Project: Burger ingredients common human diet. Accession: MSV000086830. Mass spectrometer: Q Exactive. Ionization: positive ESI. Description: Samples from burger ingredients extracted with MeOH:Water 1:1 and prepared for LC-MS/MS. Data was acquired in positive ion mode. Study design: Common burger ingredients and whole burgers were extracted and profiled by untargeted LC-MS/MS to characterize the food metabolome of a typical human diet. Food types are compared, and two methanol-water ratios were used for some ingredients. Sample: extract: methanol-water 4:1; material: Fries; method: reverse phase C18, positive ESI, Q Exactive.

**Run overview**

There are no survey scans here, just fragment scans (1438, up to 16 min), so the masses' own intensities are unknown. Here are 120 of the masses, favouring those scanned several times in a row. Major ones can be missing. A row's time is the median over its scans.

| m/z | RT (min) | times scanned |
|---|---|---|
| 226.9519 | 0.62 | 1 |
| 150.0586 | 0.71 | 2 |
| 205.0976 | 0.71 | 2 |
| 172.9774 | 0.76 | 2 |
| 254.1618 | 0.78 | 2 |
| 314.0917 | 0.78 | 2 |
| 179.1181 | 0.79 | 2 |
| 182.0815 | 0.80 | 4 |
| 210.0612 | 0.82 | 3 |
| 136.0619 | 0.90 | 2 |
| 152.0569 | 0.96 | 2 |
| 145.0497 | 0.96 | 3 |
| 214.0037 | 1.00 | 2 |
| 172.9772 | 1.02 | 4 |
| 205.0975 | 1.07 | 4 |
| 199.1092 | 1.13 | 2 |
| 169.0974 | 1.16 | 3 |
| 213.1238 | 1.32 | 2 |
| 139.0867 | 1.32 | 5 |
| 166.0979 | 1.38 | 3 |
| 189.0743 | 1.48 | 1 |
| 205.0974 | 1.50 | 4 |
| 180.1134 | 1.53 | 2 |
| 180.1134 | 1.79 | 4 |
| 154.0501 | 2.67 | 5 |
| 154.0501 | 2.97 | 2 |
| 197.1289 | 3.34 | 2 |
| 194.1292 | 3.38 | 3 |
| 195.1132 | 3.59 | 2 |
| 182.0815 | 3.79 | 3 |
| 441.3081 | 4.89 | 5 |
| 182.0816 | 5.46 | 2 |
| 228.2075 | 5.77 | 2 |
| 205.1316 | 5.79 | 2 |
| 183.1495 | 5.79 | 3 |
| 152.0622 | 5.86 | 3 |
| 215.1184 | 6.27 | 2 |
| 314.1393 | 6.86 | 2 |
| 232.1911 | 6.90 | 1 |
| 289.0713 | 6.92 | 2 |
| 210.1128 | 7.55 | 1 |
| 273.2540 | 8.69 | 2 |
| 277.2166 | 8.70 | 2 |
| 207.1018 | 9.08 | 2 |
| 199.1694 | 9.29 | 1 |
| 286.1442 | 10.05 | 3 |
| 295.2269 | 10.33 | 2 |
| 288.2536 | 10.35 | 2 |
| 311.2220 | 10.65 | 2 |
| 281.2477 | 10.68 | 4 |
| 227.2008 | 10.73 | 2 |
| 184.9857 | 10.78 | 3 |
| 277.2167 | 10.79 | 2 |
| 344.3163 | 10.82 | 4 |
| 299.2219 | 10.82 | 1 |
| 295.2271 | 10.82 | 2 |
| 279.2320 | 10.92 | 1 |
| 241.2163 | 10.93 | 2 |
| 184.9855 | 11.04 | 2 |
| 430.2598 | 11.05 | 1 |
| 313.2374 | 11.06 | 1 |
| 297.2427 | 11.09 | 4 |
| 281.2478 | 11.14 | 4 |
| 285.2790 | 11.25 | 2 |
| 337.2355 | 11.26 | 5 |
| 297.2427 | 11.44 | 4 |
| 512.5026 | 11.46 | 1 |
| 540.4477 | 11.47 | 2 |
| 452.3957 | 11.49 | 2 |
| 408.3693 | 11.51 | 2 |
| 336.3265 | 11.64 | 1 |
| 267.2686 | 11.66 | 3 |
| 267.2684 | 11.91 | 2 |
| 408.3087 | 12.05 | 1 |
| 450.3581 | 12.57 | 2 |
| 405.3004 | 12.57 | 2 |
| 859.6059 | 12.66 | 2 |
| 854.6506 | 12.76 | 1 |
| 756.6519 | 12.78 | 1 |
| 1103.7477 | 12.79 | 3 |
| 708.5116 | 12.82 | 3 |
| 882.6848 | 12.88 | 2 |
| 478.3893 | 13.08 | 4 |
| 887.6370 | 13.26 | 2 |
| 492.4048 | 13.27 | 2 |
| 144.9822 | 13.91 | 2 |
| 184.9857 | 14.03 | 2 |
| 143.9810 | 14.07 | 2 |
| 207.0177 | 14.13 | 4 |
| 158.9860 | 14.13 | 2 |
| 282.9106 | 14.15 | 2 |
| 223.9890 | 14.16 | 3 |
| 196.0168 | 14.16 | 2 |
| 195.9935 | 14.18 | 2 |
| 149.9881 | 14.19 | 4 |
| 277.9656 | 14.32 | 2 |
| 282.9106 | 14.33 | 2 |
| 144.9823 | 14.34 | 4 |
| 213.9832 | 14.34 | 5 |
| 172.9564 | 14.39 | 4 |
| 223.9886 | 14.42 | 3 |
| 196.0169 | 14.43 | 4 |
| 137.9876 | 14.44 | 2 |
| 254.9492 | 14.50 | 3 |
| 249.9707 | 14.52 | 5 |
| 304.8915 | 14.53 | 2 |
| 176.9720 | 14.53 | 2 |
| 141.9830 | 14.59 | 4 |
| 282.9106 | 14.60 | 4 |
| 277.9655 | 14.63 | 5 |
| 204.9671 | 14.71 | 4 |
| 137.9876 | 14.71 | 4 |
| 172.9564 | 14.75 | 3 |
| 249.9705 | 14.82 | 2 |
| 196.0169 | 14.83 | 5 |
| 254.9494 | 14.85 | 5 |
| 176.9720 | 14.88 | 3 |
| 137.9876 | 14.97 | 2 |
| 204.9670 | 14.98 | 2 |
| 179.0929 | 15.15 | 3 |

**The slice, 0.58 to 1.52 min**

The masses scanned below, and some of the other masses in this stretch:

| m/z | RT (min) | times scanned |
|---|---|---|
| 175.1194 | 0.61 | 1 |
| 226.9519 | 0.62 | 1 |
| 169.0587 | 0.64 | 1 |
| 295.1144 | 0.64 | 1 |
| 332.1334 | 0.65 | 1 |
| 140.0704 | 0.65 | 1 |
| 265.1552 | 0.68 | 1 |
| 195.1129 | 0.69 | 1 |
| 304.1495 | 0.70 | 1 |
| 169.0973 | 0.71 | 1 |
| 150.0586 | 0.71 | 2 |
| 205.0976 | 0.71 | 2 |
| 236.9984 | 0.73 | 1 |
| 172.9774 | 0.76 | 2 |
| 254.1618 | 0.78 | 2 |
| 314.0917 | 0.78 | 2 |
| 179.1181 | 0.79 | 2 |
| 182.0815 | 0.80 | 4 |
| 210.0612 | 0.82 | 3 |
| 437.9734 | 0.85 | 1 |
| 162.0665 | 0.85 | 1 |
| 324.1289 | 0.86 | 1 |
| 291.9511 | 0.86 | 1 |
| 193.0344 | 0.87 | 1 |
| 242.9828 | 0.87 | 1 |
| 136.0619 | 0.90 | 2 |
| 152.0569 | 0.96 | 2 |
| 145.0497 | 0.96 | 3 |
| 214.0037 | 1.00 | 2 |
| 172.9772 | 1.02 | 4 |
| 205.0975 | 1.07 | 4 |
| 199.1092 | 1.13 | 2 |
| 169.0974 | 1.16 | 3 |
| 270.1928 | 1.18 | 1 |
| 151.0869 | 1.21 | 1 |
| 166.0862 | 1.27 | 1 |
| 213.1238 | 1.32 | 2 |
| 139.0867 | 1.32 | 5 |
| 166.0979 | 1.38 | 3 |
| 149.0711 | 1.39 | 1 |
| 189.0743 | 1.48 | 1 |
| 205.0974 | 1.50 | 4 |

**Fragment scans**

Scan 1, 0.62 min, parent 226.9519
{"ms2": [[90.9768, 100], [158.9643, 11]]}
Likely salt cluster ion. (p = 0.97)

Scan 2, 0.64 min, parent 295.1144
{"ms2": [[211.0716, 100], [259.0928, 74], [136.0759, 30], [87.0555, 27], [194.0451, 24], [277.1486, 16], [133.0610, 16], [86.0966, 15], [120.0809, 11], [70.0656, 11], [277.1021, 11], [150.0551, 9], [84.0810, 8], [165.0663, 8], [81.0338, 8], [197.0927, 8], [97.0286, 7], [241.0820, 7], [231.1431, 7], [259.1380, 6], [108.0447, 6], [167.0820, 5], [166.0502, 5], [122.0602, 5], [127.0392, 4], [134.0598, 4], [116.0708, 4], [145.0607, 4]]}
Likely formula C10H18N2O8 ([M+H]+, ion C10H19N2O8+). (p = 0.96). Likely class: Carboxylic acids and derivatives.
Assigned peaks: 70.0656 = C4H8N+ | 81.0338 = C5H5O+ | 84.0810 = C5H10N+ | 86.0966 = C5H12N+ | 87.0555 = C3H7N2O+ | 97.0286 = C5H5O2+ | 108.0447 = C6H6NO+ | 116.0708 = C5H10NO2+ | 120.0809 = C8H10N+ | 122.0602 = C7H8NO+ | 127.0392 = C6H7O3+ | 133.0610 = C4H9N2O3+ | 134.0598 = C8H8NO+ | 136.0759 = C8H10NO+ | 145.0607 = C5H9N2O3+ | 150.0551 = C8H8NO2+ | 165.0663 = C8H9N2O2+ | 166.0502 = C8H8NO3+ | 167.0820 = C8H11N2O2+ | 194.0451 = C9H8NO4+ | 197.0927 = C9H13N2O3+ | 211.0716 = C9H11N2O4+ | 241.0820 = C10H13N2O5+ | 259.0928 = C10H15N2O6+
Chance of each structure for C10H18N2O8 [M+H]+: Fructose-asparagine, NC(=O)CC(NCC(=O)C(O)C(O)C(O)CO)C(=O)O 0.31 | NC(=O)CC(NCC1(O)OCC(O)C(O)C1O)C(=O)O 0.04 | NC(=O)CC(NC(C=O)C(O)C(O)C(O)CO)C(=O)O (in silico) 0.04 | something else 0.61

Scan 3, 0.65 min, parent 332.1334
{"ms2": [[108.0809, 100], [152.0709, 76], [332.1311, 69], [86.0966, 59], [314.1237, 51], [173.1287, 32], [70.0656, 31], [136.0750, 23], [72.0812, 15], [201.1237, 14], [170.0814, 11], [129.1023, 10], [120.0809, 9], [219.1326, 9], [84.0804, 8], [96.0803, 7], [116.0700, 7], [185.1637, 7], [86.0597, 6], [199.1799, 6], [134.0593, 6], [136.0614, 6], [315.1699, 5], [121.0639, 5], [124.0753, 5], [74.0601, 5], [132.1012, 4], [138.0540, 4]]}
Losses from the precursor: H2O to 314.1237, C6H10O5 to 170.0814, C6H12O6 to 152.0709.

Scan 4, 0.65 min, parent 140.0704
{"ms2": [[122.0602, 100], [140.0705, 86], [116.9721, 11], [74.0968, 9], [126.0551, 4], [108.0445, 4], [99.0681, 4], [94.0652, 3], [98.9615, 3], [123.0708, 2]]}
Likely formula C7H9NO2 ([M+H]+, ion C7H10NO2+). (p = 0.88).
Assigned peaks: 122.0602 = C7H8NO+ | 140.0705 = C7H10NO2+ (precursor)

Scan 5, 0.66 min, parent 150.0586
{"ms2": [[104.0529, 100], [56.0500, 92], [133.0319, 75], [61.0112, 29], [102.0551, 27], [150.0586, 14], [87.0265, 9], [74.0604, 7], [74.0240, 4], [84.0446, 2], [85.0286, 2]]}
Putatively Methionine (C5H11NO2S, [M+H]+): CSCCC(N)C(=O)O A positional isomer or stereoisomer could give the same spectrum. Belongs to Organic acids and derivatives / Carboxylic acids and derivatives.
Assigned peaks: 56.0500 = C3H6N+ | 61.0112 = C2H5S+ | 74.0240 = C2H4NO2+ | 74.0604 = C3H8NO+ | 84.0446 = C4H6NO+ | 85.0286 = C4H5O2+ | 87.0265 = C4H7S+ | 102.0551 = C4H8NO2+ | 104.0529 = C4H10NS+ | 133.0319 = C5H9O2S+ | 150.0586 = C5H12NO2S+ (precursor)

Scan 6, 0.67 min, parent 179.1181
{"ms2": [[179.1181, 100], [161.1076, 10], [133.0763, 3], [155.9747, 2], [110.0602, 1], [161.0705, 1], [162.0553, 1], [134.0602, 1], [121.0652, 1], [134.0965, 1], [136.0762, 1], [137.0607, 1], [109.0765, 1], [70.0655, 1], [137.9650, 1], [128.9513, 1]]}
Composition C10H15N2O+; not identified further. (p = 0.99).
Assigned peaks: 70.0655 = C4H8N+ | 109.0765 = C6H9N2+ | 110.0602 = C6H8NO+ | 121.0652 = C8H9O+ | 133.0763 = C8H9N2+ | 134.0602 = C8H8NO+ | 134.0965 = C9H12N+ | 136.0762 = C8H10NO+ | 161.1076 = C10H13N2+ | 179.1181 = C10H15N2O+ (precursor)

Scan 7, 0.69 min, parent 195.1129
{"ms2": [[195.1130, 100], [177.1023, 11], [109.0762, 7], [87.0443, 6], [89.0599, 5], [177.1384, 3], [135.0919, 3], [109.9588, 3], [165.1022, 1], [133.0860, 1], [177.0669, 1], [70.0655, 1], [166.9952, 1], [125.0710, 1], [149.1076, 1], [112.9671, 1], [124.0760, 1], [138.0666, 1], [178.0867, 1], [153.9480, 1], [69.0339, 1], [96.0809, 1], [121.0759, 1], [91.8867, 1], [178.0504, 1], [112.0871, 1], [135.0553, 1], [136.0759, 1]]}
Composition C10H15N2O2+; not identified further. (p = 0.97).
Assigned peaks: 69.0339 = C4H5O+ | 70.0655 = C4H8N+ | 87.0443 = C4H7O2+ | 96.0809 = C6H10N+ | 109.0762 = C6H9N2+ | 121.0759 = C7H9N2+ | 124.0760 = C7H10NO+ | 125.0710 = C6H9N2O+ | 135.0553 = C7H7N2O+ | 135.0919 = C8H11N2+ | 136.0759 = C8H10NO+ | 149.1076 = C9H13N2+ | 165.1022 = C9H13N2O+ | 177.1023 = C10H13N2O+ | 178.0867 = C10H12NO2+ | 195.1130 = C10H15N2O2+ (precursor)

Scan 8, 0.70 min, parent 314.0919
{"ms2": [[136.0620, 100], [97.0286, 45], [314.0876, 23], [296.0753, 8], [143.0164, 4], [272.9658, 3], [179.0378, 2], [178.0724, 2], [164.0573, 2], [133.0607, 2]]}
Tentative: 5'-Deoxy-5'-(methylsulfinyl)adenosine (C11H15N5O4S, [M+H]+), CS(=O)CC1OC(n2cnc3c(N)ncnc32)C(O)C1O, or a close isomer.
Assigned peaks: 97.0286 = C5H5O2+ | 136.0620 = C5H6N5+ | 143.0164 = C6H7O2S+ | 164.0573 = C6H6N5O+ | 178.0724 = C7H8N5O+

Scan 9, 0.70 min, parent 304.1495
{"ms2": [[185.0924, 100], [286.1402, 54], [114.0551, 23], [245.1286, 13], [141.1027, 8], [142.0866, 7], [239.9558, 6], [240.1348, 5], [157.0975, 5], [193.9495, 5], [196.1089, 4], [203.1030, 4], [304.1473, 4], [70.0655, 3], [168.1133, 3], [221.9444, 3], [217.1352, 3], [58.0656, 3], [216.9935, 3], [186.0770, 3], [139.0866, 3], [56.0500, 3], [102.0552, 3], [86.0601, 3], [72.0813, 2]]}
[M+H]+ of C12H21N3O6, probably Nicotianamine, NC(CCNC(CCN1CCC1C(=O)O)C(=O)O)C(=O)O. (p = 0.74). Likely class: Carboxylic acids and derivatives.
Assigned peaks: 114.0551 = C5H8NO2+ | 141.1027 = C7H13N2O+ | 142.0866 = C7H12NO2+ | 157.0975 = C7H13N2O2+ | 185.0924 = C8H13N2O3+ | 196.1089 = C9H14N3O2+ | 240.1348 = C11H18N3O3+ | 286.1402 = C12H20N3O5+ | 304.1473 = C12H22N3O6+ (precursor)
Chance of each structure for C12H21N3O6 [M+H]+: Nicotianamine, NC(CCNC(CCN1CCC1C(=O)O)C(=O)O)C(=O)O 0.74 | something else 0.26

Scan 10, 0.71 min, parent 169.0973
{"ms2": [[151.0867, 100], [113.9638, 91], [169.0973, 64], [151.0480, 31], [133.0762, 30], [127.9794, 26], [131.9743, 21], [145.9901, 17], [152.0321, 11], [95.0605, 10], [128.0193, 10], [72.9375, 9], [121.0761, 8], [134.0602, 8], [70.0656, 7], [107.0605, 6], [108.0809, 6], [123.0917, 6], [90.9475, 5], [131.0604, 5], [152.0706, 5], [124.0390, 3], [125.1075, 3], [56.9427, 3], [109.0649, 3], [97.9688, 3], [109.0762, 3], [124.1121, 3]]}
Likely formula C8H12N2O2 ([M+H]+, ion C8H13N2O2+). Some main peaks are unassigned, so the spectrum may be mixed.

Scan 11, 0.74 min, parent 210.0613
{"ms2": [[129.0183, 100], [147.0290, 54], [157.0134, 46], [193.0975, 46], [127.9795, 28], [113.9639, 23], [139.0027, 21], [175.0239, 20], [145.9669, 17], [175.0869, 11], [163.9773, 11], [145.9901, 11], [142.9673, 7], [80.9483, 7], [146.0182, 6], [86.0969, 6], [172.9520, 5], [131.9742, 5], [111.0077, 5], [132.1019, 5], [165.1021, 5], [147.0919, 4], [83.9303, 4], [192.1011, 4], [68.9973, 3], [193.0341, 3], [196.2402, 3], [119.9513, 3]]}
Tentatively Citric acid, O=C(O)CC(O)(CC(=O)O)C(=O)O (C6H8O7, [M+NH4]+). A better scan would help confirm this. (p = 0.54).
Assigned peaks: 111.0077 = C5H3O3+ | 129.0183 = C5H5O4+ | 147.0290 = C5H7O5+ | 157.0134 = C6H5O5+ | 175.0239 = C6H7O6+
Chance of each structure for C6H8O7 [M+NH4]+: Citric acid, O=C(O)CC(O)(CC(=O)O)C(=O)O 0.54 | something else 0.46

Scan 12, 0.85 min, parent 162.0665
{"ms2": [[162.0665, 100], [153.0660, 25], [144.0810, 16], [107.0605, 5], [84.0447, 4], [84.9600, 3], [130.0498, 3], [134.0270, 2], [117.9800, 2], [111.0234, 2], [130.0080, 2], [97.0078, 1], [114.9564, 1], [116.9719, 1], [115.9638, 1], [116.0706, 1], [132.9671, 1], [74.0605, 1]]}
Tentative composition C8H8N3O+. This ion alone may not settle the call.

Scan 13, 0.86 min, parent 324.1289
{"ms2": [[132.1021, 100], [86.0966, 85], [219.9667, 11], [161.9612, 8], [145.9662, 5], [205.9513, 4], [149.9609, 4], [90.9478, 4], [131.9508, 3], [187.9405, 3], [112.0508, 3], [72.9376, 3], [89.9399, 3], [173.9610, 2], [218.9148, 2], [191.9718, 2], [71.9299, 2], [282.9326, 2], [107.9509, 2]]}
Tentative formulas, best first: C12H22NO9+ 0.12.

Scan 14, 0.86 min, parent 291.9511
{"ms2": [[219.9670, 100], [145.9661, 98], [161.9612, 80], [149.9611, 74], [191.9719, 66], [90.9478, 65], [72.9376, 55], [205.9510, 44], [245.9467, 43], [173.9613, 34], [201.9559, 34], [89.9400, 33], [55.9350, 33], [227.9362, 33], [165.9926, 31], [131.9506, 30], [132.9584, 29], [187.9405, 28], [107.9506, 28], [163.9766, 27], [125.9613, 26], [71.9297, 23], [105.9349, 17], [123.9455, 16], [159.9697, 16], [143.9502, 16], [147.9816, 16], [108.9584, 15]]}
Likely inorganic or metal-containing ion. (p = 0.80)

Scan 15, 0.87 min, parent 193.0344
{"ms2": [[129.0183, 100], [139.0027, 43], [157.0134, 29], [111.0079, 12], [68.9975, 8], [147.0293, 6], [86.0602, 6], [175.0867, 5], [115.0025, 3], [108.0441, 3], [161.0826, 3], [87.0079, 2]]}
Comes out with scan 11, and together they fit one molecule, C6H8O7, as [M+NH4]+ there and [M+H]+ here. [M+H]+, C6H8O7, OC(=O)C(O)(CC(=O)O)CC(=O)O, Citric acid [level 2].
Assigned peaks: 68.9975 = C3HO2+ | 87.0079 = C3H3O3+ | 111.0079 = C5H3O3+ | 115.0025 = C4H3O4+ | 129.0183 = C5H5O4+ | 147.0293 = C5H7O5+ | 157.0134 = C6H5O5+

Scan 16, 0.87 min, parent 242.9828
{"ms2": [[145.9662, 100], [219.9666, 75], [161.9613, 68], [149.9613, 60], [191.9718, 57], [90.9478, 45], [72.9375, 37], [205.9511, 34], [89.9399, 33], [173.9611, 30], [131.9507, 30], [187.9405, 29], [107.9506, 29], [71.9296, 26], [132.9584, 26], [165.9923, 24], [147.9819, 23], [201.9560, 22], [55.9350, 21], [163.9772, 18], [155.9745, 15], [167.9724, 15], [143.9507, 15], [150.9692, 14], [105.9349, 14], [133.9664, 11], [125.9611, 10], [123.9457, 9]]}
Likely inorganic or metal-containing ion. (p = 0.80)

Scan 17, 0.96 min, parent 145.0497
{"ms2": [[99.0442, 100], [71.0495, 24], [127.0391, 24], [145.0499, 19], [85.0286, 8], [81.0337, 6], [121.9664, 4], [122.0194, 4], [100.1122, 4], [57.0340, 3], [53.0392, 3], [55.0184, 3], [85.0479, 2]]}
Composition C6H9O4+; not identified further. (p = 1.00).
Assigned peaks: 71.0495 = C4H7O+ | 81.0337 = C5H5O+ | 85.0286 = C4H5O2+ | 99.0442 = C5H7O2+ | 127.0391 = C6H7O3+ | 145.0499 = C6H9O4+ (precursor)

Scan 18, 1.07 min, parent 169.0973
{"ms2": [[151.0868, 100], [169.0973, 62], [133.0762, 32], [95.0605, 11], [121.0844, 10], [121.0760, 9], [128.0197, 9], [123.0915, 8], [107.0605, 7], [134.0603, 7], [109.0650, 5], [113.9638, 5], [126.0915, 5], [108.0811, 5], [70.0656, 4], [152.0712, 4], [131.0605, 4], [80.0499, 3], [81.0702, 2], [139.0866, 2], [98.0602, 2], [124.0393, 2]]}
Likely formula C8H12N2O2 ([M+H]+, ion C8H13N2O2+). (p = 0.96).
Assigned peaks: 70.0656 = C4H8N+ | 95.0605 = C5H7N2+ | 107.0605 = C6H7N2+ | 108.0811 = C7H10N+ | 109.0650 = C7H9O+ | 121.0760 = C7H9N2+ | 123.0915 = C7H11N2+ | 126.0915 = C7H12NO+ | 133.0762 = C8H9N2+ | 134.0603 = C8H8NO+ | 151.0868 = C8H11N2O+ | 152.0712 = C8H10NO2+ | 169.0973 = C8H13N2O2+ (precursor)
Chance of each structure for C8H12N2O2 [M+H]+: 2-[3-(2-hydroxyethyl)pyrazin-2-yl]ethanol, OCCc1nccnc1CCO 0.44 | 2-[5-(2-hydroxyethyl)pyrazin-2-yl]ethanol, OCCc1cnc(CCO)cn1 0.08 | something else 0.48

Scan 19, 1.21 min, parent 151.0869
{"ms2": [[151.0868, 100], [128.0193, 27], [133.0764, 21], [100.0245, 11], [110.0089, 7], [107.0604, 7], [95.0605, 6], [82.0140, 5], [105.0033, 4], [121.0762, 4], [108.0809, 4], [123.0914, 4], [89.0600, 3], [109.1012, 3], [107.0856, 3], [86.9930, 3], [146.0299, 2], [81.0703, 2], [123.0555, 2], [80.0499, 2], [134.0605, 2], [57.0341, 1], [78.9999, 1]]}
Comes out with scan 18, and together they fit one molecule, C8H12N2O2, as [M+H]+ there and [M+H-H2O]+ here. That would make the ion C8H11N2O+.

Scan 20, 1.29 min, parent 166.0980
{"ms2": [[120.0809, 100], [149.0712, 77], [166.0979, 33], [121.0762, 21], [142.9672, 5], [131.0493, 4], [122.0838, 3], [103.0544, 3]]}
Likely formula C8H11N3O ([M+H]+, ion C8H12N3O+).

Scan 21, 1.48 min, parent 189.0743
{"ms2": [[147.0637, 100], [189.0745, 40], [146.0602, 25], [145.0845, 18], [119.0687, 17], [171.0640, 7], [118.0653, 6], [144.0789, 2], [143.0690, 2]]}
Likely siloxane background ion. (p = 0.95)

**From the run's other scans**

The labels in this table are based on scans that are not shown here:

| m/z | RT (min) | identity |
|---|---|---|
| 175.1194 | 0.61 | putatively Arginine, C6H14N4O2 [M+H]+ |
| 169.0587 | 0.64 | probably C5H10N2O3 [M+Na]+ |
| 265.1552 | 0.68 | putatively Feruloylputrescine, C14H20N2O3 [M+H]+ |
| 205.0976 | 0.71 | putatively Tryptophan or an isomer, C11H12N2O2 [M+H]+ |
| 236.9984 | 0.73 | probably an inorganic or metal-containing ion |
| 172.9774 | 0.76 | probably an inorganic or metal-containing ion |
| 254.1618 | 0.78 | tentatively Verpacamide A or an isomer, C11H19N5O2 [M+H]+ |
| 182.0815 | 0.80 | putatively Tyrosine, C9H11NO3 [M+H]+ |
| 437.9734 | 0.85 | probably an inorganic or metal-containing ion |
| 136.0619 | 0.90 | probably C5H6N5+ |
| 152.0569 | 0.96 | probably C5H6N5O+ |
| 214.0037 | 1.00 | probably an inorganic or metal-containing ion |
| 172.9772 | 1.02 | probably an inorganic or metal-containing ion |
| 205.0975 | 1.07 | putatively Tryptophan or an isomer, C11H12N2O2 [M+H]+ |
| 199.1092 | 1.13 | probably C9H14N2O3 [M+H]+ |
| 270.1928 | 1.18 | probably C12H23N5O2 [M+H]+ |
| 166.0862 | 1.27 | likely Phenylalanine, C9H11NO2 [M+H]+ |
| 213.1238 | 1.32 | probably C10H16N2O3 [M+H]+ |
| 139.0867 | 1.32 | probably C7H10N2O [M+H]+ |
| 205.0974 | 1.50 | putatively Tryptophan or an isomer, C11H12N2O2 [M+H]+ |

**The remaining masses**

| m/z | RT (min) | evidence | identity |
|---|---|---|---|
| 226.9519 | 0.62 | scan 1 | probably a salt cluster ion |
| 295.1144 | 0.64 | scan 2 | probably C10H18N2O8 [M+H]+ |
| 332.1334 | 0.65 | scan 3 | unlabelled |
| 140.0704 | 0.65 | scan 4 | probably C7H9NO2 [M+H]+ |
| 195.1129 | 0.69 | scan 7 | C10H15N2O2+ |
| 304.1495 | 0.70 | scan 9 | likely Nicotianamine, C12H21N3O6 [M+H]+ |
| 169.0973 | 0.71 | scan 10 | probably C8H12N2O2 [M+H]+ (the spectrum may be mixed) |
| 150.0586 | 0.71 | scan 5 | putatively Methionine, C5H11NO2S [M+H]+ |
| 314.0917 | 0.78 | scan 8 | tentatively 5'-Deoxy-5'-(methylsulfinyl)adenosine or an isomer, C11H15N5O4S [M+H]+ |
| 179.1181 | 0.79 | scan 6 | C10H15N2O+ |
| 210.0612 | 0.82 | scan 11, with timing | probably [M+NH4]+ of the molecule that gives 193.0344 (putatively Citric acid) |
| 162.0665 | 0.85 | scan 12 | tentatively C8H8N3O+ |
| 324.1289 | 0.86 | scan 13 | unlabelled |
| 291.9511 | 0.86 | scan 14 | probably an inorganic or metal-containing ion |
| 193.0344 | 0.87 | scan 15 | putatively Citric acid, C6H8O7 [M+H]+ |
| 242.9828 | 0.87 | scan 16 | probably an inorganic or metal-containing ion |
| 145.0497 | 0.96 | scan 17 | C6H9O4+ |
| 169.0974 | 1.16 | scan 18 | probably C8H12N2O2 [M+H]+ |
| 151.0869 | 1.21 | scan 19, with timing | probably [M+H-H2O]+ of the molecule that gives 169.0974 (C8H12N2O2) |
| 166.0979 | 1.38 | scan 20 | probably C8H11N3O [M+H]+ |
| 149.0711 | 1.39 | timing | probably [M+H-NH3]+ of the molecule that gives 166.0979 (C8H11N3O) |
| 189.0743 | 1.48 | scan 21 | probably a siloxane background ion |

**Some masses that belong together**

- At 0.87 min, 2 masses probably come from one molecule, putatively Citric acid (C6H8O7): 193.0344 [M+H]+ and 210.0612 [M+NH4]+.
- At 1.16 min, 2 masses probably come from one molecule, C8H12N2O2: 169.0974 [M+H]+ and 151.0869 [M+H-H2O]+.
- At 1.38 min, 2 masses probably come from one molecule, C8H11N3O: 166.0979 [M+H]+ and 149.0711 [M+H-NH3]+.